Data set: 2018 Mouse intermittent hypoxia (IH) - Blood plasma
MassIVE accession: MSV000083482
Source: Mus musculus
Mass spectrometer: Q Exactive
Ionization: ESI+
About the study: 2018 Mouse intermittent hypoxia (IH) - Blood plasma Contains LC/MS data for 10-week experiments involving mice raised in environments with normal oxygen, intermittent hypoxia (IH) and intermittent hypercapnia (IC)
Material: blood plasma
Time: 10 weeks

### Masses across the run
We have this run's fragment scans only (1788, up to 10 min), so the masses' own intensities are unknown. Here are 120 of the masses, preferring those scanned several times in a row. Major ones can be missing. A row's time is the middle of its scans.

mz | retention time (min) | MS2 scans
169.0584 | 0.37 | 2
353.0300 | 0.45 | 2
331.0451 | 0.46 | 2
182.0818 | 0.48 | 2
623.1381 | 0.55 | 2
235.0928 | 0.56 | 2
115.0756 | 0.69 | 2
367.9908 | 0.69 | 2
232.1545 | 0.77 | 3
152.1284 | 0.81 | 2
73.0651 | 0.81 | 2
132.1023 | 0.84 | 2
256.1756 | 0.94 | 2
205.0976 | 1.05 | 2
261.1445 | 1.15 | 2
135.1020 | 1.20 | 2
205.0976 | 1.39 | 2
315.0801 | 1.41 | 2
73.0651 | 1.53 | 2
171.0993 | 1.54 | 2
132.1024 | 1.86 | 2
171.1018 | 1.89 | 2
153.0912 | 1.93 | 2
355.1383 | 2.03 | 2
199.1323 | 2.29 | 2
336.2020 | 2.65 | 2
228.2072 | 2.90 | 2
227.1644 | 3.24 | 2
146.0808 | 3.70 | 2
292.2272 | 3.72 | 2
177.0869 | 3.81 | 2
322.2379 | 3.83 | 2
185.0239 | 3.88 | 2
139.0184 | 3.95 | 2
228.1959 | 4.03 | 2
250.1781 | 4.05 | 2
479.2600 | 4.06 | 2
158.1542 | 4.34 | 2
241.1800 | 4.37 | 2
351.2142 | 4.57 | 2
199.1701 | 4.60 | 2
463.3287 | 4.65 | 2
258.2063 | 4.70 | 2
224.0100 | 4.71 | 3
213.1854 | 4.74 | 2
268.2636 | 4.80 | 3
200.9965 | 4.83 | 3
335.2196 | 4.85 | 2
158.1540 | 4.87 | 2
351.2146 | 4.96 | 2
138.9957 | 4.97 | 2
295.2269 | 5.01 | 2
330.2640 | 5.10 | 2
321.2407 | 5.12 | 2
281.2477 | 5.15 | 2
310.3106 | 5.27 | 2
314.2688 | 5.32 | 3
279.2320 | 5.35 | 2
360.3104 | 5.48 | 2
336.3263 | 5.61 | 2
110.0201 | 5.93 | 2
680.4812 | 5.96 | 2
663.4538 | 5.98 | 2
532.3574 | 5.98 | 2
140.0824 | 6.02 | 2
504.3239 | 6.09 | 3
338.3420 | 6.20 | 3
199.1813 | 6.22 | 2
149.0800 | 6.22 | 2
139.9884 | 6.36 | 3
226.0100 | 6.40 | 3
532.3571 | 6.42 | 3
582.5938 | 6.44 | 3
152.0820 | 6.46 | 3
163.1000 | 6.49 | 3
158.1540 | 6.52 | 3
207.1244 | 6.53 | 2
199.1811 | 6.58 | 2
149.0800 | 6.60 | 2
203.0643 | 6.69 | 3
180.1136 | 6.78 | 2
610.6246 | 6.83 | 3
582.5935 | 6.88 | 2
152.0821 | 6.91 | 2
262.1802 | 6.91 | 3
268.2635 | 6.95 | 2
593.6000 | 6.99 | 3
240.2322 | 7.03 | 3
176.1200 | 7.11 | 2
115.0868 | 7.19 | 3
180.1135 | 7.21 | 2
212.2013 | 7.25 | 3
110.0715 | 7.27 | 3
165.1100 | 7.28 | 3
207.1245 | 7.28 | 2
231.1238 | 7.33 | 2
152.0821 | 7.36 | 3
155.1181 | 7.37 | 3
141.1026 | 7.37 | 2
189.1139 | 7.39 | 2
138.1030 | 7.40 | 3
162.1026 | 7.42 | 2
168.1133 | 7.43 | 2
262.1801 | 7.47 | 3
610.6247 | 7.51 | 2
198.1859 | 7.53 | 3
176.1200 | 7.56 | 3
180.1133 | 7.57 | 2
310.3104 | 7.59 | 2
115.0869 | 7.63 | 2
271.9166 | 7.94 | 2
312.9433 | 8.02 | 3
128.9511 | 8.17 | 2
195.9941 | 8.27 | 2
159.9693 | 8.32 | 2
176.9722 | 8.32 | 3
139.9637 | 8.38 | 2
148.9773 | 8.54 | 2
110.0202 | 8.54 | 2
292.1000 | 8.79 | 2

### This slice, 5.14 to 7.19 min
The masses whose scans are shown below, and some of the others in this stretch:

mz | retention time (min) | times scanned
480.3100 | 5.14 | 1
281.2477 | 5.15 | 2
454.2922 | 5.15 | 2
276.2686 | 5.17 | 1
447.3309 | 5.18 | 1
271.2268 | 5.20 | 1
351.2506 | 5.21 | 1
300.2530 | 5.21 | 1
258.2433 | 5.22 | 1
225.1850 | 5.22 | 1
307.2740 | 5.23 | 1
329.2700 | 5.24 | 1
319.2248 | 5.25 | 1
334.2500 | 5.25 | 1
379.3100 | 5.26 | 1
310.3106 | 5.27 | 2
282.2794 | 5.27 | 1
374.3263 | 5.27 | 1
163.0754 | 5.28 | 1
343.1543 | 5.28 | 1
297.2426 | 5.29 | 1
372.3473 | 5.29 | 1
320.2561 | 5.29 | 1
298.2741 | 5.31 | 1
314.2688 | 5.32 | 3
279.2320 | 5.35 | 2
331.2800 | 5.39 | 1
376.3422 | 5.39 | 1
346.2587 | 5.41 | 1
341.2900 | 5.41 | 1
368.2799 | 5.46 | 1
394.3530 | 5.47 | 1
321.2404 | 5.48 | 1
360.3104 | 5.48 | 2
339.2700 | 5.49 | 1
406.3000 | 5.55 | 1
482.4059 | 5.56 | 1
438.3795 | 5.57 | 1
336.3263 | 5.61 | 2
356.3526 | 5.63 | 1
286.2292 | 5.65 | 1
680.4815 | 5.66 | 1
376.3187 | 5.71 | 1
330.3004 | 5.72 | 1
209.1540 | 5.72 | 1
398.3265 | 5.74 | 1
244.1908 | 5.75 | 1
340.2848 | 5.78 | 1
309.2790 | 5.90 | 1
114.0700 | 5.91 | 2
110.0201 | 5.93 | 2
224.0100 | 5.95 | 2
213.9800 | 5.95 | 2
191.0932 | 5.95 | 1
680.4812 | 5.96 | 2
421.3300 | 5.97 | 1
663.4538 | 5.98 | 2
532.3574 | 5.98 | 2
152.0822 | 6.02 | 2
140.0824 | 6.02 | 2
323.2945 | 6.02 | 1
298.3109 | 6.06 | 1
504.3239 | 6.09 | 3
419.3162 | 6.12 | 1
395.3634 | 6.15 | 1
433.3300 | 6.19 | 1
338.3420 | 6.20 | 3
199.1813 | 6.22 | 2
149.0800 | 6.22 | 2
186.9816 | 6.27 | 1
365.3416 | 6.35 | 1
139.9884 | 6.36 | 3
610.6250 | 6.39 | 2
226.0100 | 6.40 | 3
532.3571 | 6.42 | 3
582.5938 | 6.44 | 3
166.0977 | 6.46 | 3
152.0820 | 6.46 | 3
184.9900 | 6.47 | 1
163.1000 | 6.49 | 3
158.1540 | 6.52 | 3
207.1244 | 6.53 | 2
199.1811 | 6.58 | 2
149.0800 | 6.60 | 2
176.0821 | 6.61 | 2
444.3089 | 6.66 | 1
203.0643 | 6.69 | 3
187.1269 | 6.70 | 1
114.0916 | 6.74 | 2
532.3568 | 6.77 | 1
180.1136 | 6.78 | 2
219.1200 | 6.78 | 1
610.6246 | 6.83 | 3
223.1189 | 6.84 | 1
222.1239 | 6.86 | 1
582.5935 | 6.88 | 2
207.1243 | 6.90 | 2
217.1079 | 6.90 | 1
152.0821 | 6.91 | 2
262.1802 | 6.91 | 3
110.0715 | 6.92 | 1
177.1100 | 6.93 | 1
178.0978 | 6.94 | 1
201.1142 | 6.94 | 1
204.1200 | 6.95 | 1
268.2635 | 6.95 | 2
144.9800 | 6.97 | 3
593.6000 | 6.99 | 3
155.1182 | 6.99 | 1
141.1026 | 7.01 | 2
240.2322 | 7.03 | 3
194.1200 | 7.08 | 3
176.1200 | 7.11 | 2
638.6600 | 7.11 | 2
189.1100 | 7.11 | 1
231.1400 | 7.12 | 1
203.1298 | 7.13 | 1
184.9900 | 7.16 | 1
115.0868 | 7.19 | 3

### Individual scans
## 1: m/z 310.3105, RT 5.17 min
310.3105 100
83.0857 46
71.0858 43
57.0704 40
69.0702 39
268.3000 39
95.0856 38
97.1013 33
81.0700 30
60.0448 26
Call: Tentative composition C20H40NO+.
Assigned peaks: 310.3105 precursor | 268.3000 C18H38N+ (loss of C2H2O) | 97.1013 C7H13+ | 95.0856 C7H11+ | 83.0857 C6H11+ | 81.0700 C6H9+ | 71.0858 C5H11+ | 69.0702 C5H9+ | 60.0448 C2H6NO+ | 57.0704 C4H9+

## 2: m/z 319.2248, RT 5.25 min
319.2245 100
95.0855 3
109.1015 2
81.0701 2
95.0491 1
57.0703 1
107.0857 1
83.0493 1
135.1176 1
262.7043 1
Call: A weak lead: FA 18:2;O, C18H32O3, [M+Na]+. Another ion of the same compound would help confirm this.
Assigned peaks: 319.2245 precursor | 135.1176 C10H15+ | 109.1015 C8H13+ | 107.0857 C8H11+ | 95.0855 C7H11+ | 95.0491 C6H7O+ | 83.0493 C5H7O+ | 81.0701 C6H9+ | 57.0703 C4H9+

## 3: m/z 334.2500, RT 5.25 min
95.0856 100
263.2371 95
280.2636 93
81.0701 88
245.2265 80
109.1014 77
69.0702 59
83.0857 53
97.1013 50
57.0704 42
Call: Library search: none. No formula scored well. Low-mass fragments fit 109.1014 C8H13+, 97.1013 C7H13+, 95.0856 C7H11+, 83.0857 C6H11+, 81.0701 C6H9+, 69.0702 C5H9+, 57.0704 C4H9+.

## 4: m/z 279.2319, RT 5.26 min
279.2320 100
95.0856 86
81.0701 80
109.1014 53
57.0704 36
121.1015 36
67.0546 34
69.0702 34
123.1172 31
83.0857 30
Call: The ion is C18H31O2+. Class: Fatty Acyls.
Assigned peaks: 279.2320 precursor | 123.1172 C9H15+ | 121.1015 C9H13+ | 109.1014 C8H13+ | 95.0856 C7H11+ | 83.0857 C6H11+ | 81.0701 C6H9+ | 69.0702 C5H9+ | 67.0546 C5H7+ | 57.0704 C4H9+

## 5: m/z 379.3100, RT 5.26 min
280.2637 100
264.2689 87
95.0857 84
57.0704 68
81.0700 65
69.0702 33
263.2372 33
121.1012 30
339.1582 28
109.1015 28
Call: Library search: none. No formula scored well. Low-mass fragments fit 121.1012 C9H13+, 109.1015 C8H13+, 95.0857 C7H11+, 81.0700 C6H9+, 69.0702 C5H9+, 57.0704 C4H9+.

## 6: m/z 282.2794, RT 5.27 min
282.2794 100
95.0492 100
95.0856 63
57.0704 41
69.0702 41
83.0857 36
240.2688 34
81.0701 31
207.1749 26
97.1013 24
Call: The ion is C18H36NO+.
Assigned peaks: 282.2794 precursor | 240.2688 C16H34N+ (loss of C2H2O) | 97.1013 C7H13+ | 95.0856 C7H11+ | 95.0492 C6H7O+ | 83.0857 C6H11+ | 81.0701 C6H9+ | 69.0702 C5H9+ | 57.0704 C4H9+
Chance of each structure for C18H35NO [M+H]+: 4-pentadecylazetidin-2-one, CCCCCCCCCCCCCCCC1CC(=O)N1: 0.07 | N-hexadec-1-enylacetamide, CCCCCCCCCCCCCCC=CNC(C)=O: 0.05 | not listed: 0.88

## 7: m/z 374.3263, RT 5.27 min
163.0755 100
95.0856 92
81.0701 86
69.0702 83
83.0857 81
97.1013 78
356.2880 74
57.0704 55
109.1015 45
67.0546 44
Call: Ion C21H44NO4+, likely [M+NH4]+ of C21H40O4; structure open.
Assigned peaks: 109.1015 C8H13+ | 97.1013 C7H13+ | 95.0856 C7H11+ | 83.0857 C6H11+ | 81.0701 C6H9+ | 69.0702 C5H9+ | 67.0546 C5H7+ | 57.0704 C4H9+

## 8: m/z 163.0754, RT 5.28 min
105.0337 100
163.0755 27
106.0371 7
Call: Ion C10H11O2+, likely [M+H]+ of C10H10O2; structure open.
Assigned peaks: 163.0755 precursor | 105.0337 C7H5O+ (loss of C3H6O)
Chance of each structure for C10H10O2 [M+H]+: Allyl benzoate, C=CCOC(=O)c1ccccc1: 0.34 | Benzoylacetone, CC(=O)CC(=O)c1ccccc1: 0.08 | 1-(7-methoxycyclohepta-1,3,4,6-tetraen-1-yl)ethanone, COC1=CC=C=CC=C1C(C)=O: 0.05 | not listed: 0.53

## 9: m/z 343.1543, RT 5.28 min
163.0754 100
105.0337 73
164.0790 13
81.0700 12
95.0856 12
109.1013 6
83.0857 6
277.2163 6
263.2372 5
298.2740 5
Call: The ion is C20H23O5+. Class: Benzene and substituted derivatives.
Assigned peaks: 163.0754 C10H11O2+ | 109.1013 C8H13+ | 105.0337 C7H5O+ | 95.0856 C7H11+ | 83.0857 C6H11+ | 81.0700 C6H9+

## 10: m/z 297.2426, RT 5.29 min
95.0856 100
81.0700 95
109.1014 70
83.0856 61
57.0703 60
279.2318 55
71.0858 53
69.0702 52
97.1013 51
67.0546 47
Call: Elutes with scan 2, and together they fit one molecule, C18H32O3, as [M+Na]+ there and [M+H]+ here. So this ion is probably C18H33O3+.
Assigned peaks: 279.2318 C18H31O2+ (loss of H2O) | 109.1014 C8H13+ | 97.1013 C7H13+ | 95.0856 C7H11+ | 83.0856 C6H11+ | 81.0700 C6H9+ | 71.0858 C5H11+ | 69.0702 C5H9+ | 67.0546 C5H7+ | 57.0703 C4H9+

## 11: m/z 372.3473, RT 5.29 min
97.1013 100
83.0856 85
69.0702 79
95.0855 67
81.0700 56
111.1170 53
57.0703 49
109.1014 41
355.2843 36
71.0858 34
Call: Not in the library, but it fragments like FA 22:1 amide offset by +34.0055 = +H2O2. (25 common, 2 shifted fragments) Likely C22H45NO3, observed as [M+H]+. Treat the relationship as a lead only.
Assigned peaks: 111.1170 C8H15+ | 109.1014 C8H13+ | 97.1013 C7H13+ | 95.0855 C7H11+ | 83.0856 C6H11+ | 81.0700 C6H9+ | 71.0858 C5H11+ | 69.0702 C5H9+ | 57.0703 C4H9+

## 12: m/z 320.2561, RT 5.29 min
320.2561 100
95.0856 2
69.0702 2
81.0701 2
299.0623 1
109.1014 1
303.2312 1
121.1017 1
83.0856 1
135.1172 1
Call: The ion is C18H35NNaO2+. Another ion of the same compound would help confirm this.
Assigned peaks: 320.2561 precursor | 303.2312 C18H32NaO2+ (loss of NH3) | 135.1172 C10H15+ | 121.1017 C9H13+ | 109.1014 C8H13+ | 95.0856 C7H11+ | 83.0856 C6H11+ | 81.0701 C6H9+ | 69.0702 C5H9+

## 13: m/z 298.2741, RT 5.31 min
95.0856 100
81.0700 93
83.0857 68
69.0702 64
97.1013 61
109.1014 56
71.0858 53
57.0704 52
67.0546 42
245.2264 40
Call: The ion is C18H36NO2+.
Assigned peaks: 245.2264 C18H29+ (loss of 2 H2O + NH3) | 109.1014 C8H13+ | 97.1013 C7H13+ | 95.0856 C7H11+ | 83.0857 C6H11+ | 81.0700 C6H9+ | 71.0858 C5H11+ | 69.0702 C5H9+ | 67.0546 C5H7+ | 57.0704 C4H9+

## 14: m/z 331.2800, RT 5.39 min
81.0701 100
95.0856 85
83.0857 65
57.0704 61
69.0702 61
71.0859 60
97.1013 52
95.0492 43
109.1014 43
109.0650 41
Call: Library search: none. No formula scored well. Low-mass fragments fit 109.1014 C8H13+, 109.0650 C7H9O+, 97.1013 C7H13+, 95.0856 C7H11+, 95.0492 C6H7O+, 83.0857 C6H11+, 81.0701 C6H9+, 71.0859 C5H11+, 69.0702 C5H9+, 57.0704 C4H9+.

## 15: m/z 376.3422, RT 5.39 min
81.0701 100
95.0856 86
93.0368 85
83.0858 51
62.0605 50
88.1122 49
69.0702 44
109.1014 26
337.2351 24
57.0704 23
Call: Tentative composition C21H46NO4+.
Assigned peaks: 109.1014 C8H13+ | 95.0856 C7H11+ | 88.1122 C5H14N+ | 83.0858 C6H11+ | 81.0701 C6H9+ | 69.0702 C5H9+ | 62.0605 C2H8NO+ | 57.0704 C4H9+

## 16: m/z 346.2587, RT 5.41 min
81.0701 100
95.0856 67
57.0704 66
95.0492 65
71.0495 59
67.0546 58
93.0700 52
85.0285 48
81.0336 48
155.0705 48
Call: Ion C18H36NO5+, likely [M+NH4]+ of C18H32O5; structure open. A better scan would help confirm this.
Assigned peaks: 155.0705 C8H11O3+ | 95.0856 C7H11+ | 95.0492 C6H7O+ | 93.0700 C7H9+ | 85.0285 C4H5O2+ | 81.0701 C6H9+ | 81.0336 C5H5O+ | 71.0495 C4H7O+ | 67.0546 C5H7+ | 57.0704 C4H9+

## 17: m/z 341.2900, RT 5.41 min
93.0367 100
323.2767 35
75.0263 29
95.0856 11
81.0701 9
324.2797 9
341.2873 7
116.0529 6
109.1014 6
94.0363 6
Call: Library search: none. No formula scored well. Low-mass fragments fit 109.1014 C8H13+, 95.0856 C7H11+, 81.0701 C6H9+.

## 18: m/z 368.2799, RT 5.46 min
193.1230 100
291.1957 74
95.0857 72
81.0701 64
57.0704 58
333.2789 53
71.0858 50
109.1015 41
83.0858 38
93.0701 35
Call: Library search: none. Candidate ion formulas, none certain: C21H38NO4+, score 0.80. Assuming C21H38NO4+: assigned ions: 291.1957 C18H27O3+, 193.1230 C12H17O2+, 109.1015 C8H13+, 95.0857 C7H11+, 93.0701 C7H9+, 83.0858 C6H11+, 81.0701 C6H9+, 71.0858 C5H11+, 57.0704 C4H9+.

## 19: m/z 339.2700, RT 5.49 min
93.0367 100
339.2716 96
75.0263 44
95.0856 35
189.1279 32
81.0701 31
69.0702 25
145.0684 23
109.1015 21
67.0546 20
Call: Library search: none. No formula scored well. Low-mass fragments fit 109.1015 C8H13+, 95.0856 C7H11+, 81.0701 C6H9+, 69.0702 C5H9+, 67.0546 C5H7+.

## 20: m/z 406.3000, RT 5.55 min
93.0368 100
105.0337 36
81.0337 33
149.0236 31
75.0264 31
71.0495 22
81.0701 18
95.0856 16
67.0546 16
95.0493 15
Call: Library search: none. Candidate ion formulas, none certain: C21H44NO4S+, score 0.16. Low-mass fragments fit 95.0856 C7H11+, 95.0493 C6H7O+, 81.0701 C6H9+, 81.0337 C5H5O+, 71.0495 C4H7O+, 67.0546 C5H7+.

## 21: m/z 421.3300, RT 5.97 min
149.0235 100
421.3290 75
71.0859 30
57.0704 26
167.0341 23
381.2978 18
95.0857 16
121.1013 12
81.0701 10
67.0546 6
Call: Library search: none. No formula scored well. Low-mass fragments fit 121.1013 C9H13+, 95.0857 C7H11+, 81.0701 C6H9+, 71.0859 C5H11+, 67.0546 C5H7+, 57.0704 C4H9+.

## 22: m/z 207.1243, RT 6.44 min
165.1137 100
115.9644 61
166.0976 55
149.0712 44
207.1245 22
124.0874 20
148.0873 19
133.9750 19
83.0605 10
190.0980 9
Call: The ion is C10H15N4O+.
Assigned peaks: 207.1245 precursor | 190.0980 C10H12N3O+ (loss of NH3) | 166.0976 C8H12N3O+ (loss of C2H3N) | 165.1137 C8H13N4+ (loss of C2H2O) | 149.0712 C8H9N2O+ (loss of C2H6N2) | 148.0873 C8H10N3+ (loss of C2H5NO) | 124.0874 C6H10N3+ (loss of C4H5NO) | 83.0605 C4H7N2+

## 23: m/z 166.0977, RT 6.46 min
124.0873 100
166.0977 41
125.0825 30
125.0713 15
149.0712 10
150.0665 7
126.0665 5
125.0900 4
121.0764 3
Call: The ion is C8H12N3O+.
Assigned peaks: 166.0977 precursor | 150.0665 C7H8N3O+ (loss of CH4) | 149.0712 C8H9N2O+ (loss of NH3) | 126.0665 C5H8N3O+ (loss of C3H4) | 125.0713 C6H9N2O+ (loss of C2H3N) | 124.0873 C6H10N3+ (loss of C2H2O)

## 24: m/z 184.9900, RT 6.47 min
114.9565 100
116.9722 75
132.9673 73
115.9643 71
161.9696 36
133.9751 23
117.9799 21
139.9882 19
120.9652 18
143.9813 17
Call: Reads as inorganic or metal-containing ion.

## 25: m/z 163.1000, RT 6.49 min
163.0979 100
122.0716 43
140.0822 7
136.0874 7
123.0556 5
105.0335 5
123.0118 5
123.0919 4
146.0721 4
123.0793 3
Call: The ion is C8H11N4+.
Assigned peaks: 163.0979 precursor | 146.0721 C8H8N3+ (loss of NH3) | 136.0874 C7H10N3+ (loss of HCN) | 123.0919 C7H11N2+ (loss of CN2) | 122.0716 C6H8N3+ (loss of C2H3N)

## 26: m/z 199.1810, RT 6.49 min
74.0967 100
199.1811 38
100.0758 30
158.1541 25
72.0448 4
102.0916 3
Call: Ion C11H23N2O+, likely [M+H]+ of C11H22N2O; structure open. Class: Organic carbonic acids and derivatives.
Assigned peaks: 199.1811 precursor | 158.1541 C9H20NO+ (loss of C2H3N) | 100.0758 C5H10NO+ (loss of C6H13N) | 74.0967 C4H12N+
Chance of each structure for C11H22N2O [M+H]+: 3-cyclohexyl-1,1-diethylurea, CCN(CC)C(=O)NC1CCCCC1: 0.30 | not listed: 0.70

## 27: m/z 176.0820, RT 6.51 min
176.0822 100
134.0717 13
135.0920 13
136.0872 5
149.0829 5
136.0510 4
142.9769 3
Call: Ion C9H10N3O+, likely [M+H]+ of C9H9N3O; structure open.
Assigned peaks: 176.0822 precursor | 136.0510 C6H6N3O+ (loss of C3H4) | 134.0717 C7H8N3+ (loss of C2H2O)
Chance of each structure for C9H9N3O [M+H]+: N-(3H-pyrrolo[3,2-b]pyridin-6-yl)acetamide, CC(=O)Nc1cnc2c(c1)N=CC2: 0.12 | N-(7H-pyrrolo[2,3-c]pyridin-5-yl)acetamide, CC(=O)NC1=NCC2=NC=CC2=C1: 0.03 | not listed: 0.85

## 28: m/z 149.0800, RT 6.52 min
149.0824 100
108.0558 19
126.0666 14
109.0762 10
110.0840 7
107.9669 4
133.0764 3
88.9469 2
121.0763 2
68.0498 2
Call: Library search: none. No formula scored well. Low-mass fragments fit 68.0498 C4H6N+.

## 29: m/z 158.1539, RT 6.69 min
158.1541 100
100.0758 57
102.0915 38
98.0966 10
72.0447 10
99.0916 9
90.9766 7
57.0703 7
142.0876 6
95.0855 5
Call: Ion C9H20NO+, likely [M+H]+ of C9H19NO; structure open.
Assigned peaks: 158.1541 precursor | 102.0915 C5H12NO+ (loss of C4H8) | 100.0758 C5H10NO+ (loss of C4H10) | 98.0966 C6H12N+ (loss of C3H8O) | 95.0855 C7H11+ | 72.0447 C3H6NO+ (loss of C6H14) | 57.0703 C4H9+

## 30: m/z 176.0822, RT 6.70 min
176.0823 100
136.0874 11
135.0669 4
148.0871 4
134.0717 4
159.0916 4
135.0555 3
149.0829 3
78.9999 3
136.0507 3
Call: Tentative composition C9H10N3O+.
Assigned peaks: 176.0823 precursor | 148.0871 C8H10N3+ (loss of CO) | 136.0507 C6H6N3O+ (loss of C3H4) | 135.0555 C7H7N2O+ (loss of C2H3N) | 134.0717 C7H8N3+ (loss of C2H2O)
Chance of each structure for C9H9N3O [M+H]+: 4-methyl-1,3-dihydropyrido[2,3-b][1,4]diazepin-2-one, CC1=Nc2ncccc2NC(=O)C1: 0.12 | not listed: 0.88

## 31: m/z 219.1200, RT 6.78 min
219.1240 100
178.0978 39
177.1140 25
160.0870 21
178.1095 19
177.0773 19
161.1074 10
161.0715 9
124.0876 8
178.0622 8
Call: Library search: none. No formula scored well.

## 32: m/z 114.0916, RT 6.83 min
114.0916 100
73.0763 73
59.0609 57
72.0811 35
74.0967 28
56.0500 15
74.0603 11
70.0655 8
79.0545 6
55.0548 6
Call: Ion C6H12NO+, likely [M+H]+ of C6H11NO; structure open.

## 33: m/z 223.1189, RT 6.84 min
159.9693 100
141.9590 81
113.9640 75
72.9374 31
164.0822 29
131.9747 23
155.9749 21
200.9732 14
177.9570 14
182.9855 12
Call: Tentative composition C9H19O6+. Some main peaks are unassigned, so the spectrum may be mixed.

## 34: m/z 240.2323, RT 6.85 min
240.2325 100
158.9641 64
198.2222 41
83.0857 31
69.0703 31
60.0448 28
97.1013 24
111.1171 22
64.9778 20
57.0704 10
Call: The ion is C15H30NO+.
Assigned peaks: 240.2325 precursor | 198.2222 C13H28N+ (loss of C2H2O) | 111.1171 C8H15+ | 97.1013 C7H13+ | 83.0857 C6H11+ | 69.0703 C5H9+ | 60.0448 C2H6NO+ | 57.0704 C4H9+

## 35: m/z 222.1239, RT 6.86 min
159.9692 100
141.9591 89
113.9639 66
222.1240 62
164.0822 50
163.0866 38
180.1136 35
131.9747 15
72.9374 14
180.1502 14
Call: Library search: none. No formula scored well. Mass differences fit C2H2O to 180.1136.

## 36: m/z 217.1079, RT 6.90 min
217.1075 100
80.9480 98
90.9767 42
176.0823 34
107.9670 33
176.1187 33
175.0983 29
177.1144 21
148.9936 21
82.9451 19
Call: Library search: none. No formula scored well. Mass differences fit C2H2O to 175.0983.

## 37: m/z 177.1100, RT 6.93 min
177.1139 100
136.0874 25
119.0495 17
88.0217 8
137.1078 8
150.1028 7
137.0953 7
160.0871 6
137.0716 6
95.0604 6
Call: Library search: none. No formula scored well. Low-mass fragments fit 95.0604 C5H7N2+.

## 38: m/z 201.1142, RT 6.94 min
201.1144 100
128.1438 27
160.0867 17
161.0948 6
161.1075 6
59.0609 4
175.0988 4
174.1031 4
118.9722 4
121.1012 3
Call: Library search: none. No formula scored well. Mass differences fit HCN to 174.1031. Low-mass fragments fit 174.1031 C10H12N3+, 160.0867 C9H10N3+, 121.1012 C9H13+, 59.0609 C2H7N2+.

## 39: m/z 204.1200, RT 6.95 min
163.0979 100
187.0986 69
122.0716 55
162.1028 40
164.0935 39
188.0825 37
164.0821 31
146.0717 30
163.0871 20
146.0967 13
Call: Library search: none. No formula scored well.

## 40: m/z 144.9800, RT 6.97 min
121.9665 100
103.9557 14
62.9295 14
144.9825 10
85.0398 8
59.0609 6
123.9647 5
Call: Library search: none. No formula scored well.

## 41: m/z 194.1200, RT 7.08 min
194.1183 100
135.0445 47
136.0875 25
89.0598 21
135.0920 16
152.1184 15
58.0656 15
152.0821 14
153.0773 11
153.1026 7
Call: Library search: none. No formula scored well. Low-mass fragments fit 89.0598 C4H9O2+, 58.0656 C3H8N+. Commonly read as 89.0598 (polyethylene glycol unit), though other structures fit.

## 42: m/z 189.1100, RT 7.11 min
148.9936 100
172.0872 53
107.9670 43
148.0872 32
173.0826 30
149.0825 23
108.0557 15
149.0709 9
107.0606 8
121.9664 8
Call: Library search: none. No formula scored well. Low-mass fragments fit 108.0557 C5H6N3+, 107.0606 C6H7N2+.

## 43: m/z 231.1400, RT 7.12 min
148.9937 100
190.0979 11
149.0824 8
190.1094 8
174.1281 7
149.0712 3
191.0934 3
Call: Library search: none. No formula scored well.

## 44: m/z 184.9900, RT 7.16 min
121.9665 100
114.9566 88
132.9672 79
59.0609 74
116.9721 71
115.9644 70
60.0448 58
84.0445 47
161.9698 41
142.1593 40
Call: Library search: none. No formula scored well.

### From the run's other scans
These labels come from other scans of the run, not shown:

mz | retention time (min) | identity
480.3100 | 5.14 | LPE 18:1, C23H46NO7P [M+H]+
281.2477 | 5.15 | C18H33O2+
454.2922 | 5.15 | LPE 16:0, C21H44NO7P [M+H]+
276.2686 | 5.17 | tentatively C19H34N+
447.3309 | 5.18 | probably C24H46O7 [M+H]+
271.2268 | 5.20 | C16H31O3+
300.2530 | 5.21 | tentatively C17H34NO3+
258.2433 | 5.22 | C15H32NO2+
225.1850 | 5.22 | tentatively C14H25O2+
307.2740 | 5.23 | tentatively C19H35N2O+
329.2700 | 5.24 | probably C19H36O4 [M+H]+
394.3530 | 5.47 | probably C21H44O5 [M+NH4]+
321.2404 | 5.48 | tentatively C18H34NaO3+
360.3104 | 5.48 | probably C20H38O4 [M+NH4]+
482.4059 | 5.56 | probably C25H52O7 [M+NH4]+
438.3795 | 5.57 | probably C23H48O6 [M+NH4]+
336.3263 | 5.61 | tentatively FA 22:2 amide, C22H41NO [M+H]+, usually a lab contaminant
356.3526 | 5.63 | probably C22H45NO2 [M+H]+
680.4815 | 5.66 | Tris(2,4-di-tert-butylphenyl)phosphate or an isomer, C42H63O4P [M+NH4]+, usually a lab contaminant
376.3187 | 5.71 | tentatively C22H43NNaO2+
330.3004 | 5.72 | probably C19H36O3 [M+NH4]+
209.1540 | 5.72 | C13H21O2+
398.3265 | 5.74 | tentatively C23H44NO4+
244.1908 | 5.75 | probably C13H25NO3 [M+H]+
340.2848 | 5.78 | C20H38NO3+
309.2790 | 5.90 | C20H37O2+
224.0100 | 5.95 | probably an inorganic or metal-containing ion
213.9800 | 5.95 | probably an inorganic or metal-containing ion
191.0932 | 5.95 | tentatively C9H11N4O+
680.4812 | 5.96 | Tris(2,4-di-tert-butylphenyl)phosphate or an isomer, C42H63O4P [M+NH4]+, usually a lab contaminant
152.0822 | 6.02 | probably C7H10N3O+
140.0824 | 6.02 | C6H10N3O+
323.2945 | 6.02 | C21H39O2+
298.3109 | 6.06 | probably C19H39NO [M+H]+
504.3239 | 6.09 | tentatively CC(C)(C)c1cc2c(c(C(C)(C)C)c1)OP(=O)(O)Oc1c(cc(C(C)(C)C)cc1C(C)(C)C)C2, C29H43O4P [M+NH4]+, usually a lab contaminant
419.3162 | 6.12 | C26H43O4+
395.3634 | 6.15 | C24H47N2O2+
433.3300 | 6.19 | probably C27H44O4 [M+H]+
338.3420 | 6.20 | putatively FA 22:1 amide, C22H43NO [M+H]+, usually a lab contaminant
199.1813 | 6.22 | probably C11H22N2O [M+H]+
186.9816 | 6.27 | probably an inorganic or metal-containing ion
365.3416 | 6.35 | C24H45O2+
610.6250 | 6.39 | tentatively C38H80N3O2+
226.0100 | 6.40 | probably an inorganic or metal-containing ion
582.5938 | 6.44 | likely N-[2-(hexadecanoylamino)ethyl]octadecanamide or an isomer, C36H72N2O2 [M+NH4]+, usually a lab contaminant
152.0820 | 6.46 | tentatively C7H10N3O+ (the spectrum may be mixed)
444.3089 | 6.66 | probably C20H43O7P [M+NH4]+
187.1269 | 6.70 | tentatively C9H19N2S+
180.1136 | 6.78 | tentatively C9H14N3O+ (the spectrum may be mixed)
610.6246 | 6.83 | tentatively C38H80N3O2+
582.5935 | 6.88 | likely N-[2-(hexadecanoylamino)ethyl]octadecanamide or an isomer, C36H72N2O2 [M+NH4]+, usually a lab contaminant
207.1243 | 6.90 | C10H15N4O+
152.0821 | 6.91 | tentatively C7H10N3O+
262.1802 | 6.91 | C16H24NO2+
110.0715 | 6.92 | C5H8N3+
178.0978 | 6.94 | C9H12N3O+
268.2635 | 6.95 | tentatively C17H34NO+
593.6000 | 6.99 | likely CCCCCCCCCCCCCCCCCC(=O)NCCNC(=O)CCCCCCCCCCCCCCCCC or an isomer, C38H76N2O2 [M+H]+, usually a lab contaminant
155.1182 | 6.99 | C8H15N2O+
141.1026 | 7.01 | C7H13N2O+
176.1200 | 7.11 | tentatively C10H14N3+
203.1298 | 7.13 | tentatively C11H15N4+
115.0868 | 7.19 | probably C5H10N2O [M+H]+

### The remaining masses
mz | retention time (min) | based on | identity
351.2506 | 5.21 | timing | probably [M+Na]+ of the molecule that gives 329.2700 (C19H36O4)
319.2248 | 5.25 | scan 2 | tentatively FA 18:2;O, C18H32O3 [M+Na]+
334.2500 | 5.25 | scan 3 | not assigned
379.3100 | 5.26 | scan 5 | not assigned
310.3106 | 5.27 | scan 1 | tentatively C20H40NO+
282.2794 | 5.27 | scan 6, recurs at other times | C18H36NO+ (perhaps background, or a peak's tail)
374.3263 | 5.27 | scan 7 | probably C21H40O4 [M+NH4]+
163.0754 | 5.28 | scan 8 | probably C10H10O2 [M+H]+
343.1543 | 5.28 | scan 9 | C20H23O5+
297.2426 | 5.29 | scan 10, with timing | probably [M+H]+ of the molecule that gives 319.2248 (tentatively FA 18:2;O)
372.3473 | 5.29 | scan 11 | probably C22H45NO3 [M+H]+
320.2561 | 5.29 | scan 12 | probably C18H35NNaO2+
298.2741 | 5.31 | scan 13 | C18H36NO2+
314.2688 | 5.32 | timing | probably [M+NH4]+ of the molecule that gives 319.2248 (tentatively FA 18:2;O)
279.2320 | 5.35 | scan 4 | C18H31O2+
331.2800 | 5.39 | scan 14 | not assigned
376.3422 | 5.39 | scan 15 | tentatively C21H46NO4+
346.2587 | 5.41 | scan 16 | probably C18H32O5 [M+NH4]+
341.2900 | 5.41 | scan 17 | not assigned
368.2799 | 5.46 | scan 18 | not assigned
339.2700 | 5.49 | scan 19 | not assigned
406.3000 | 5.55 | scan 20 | not assigned
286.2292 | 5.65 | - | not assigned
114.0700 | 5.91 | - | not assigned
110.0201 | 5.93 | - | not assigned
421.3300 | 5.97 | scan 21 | not assigned
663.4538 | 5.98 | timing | probably [M+H]+ of the molecule that gives 680.4812 (Tris(2,4-di-tert-butylphenyl)phosphate or an isomer), usually a lab contaminant
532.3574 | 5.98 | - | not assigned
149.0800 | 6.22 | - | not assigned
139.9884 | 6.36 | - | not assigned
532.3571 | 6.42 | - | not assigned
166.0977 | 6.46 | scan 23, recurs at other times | C8H12N3O+ (perhaps background, or a peak's tail)
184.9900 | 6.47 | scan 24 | probably an inorganic or metal-containing ion
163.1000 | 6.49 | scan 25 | C8H11N4+
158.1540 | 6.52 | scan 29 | probably C9H19NO [M+H]+
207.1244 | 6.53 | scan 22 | C10H15N4O+
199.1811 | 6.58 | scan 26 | probably C11H22N2O [M+H]+
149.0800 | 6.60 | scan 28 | not assigned
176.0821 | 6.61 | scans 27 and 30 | probably C9H9N3O [M+H]+
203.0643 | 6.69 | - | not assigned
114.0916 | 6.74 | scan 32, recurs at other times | probably C6H11NO [M+H]+ (perhaps background, or a peak's tail)
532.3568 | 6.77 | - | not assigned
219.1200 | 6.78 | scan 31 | not assigned
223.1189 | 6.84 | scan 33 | tentatively C9H19O6+ (the spectrum may be mixed)
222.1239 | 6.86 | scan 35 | not assigned
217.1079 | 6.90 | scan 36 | not assigned
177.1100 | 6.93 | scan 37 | not assigned
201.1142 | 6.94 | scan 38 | not assigned
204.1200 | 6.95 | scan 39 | not assigned
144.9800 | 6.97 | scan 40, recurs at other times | not assigned (perhaps background, or a peak's tail)
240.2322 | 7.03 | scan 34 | C15H30NO+
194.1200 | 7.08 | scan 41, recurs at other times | not assigned (perhaps background, or a peak's tail)
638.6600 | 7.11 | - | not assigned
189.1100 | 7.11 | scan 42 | not assigned
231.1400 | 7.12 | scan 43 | not assigned
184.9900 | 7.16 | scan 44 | not assigned

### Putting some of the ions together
- At 5.24 min, 2 masses probably come from one molecule, C19H36O4: 329.2700 [M+H]+ and 351.2506 [M+Na]+.
- At 5.25 min, 3 masses probably come from one molecule, tentatively FA 18:2;O (C18H32O3): 319.2248 [M+Na]+, 297.2426 [M+H]+ and 314.2688 [M+NH4]+.
- At 5.96 min, 2 masses probably come from one molecule, Tris(2,4-di-tert-butylphenyl)phosphate or an isomer (C42H63O4P), usually a lab contaminant: 680.4812 [M+NH4]+ and 663.4538 [M+H]+.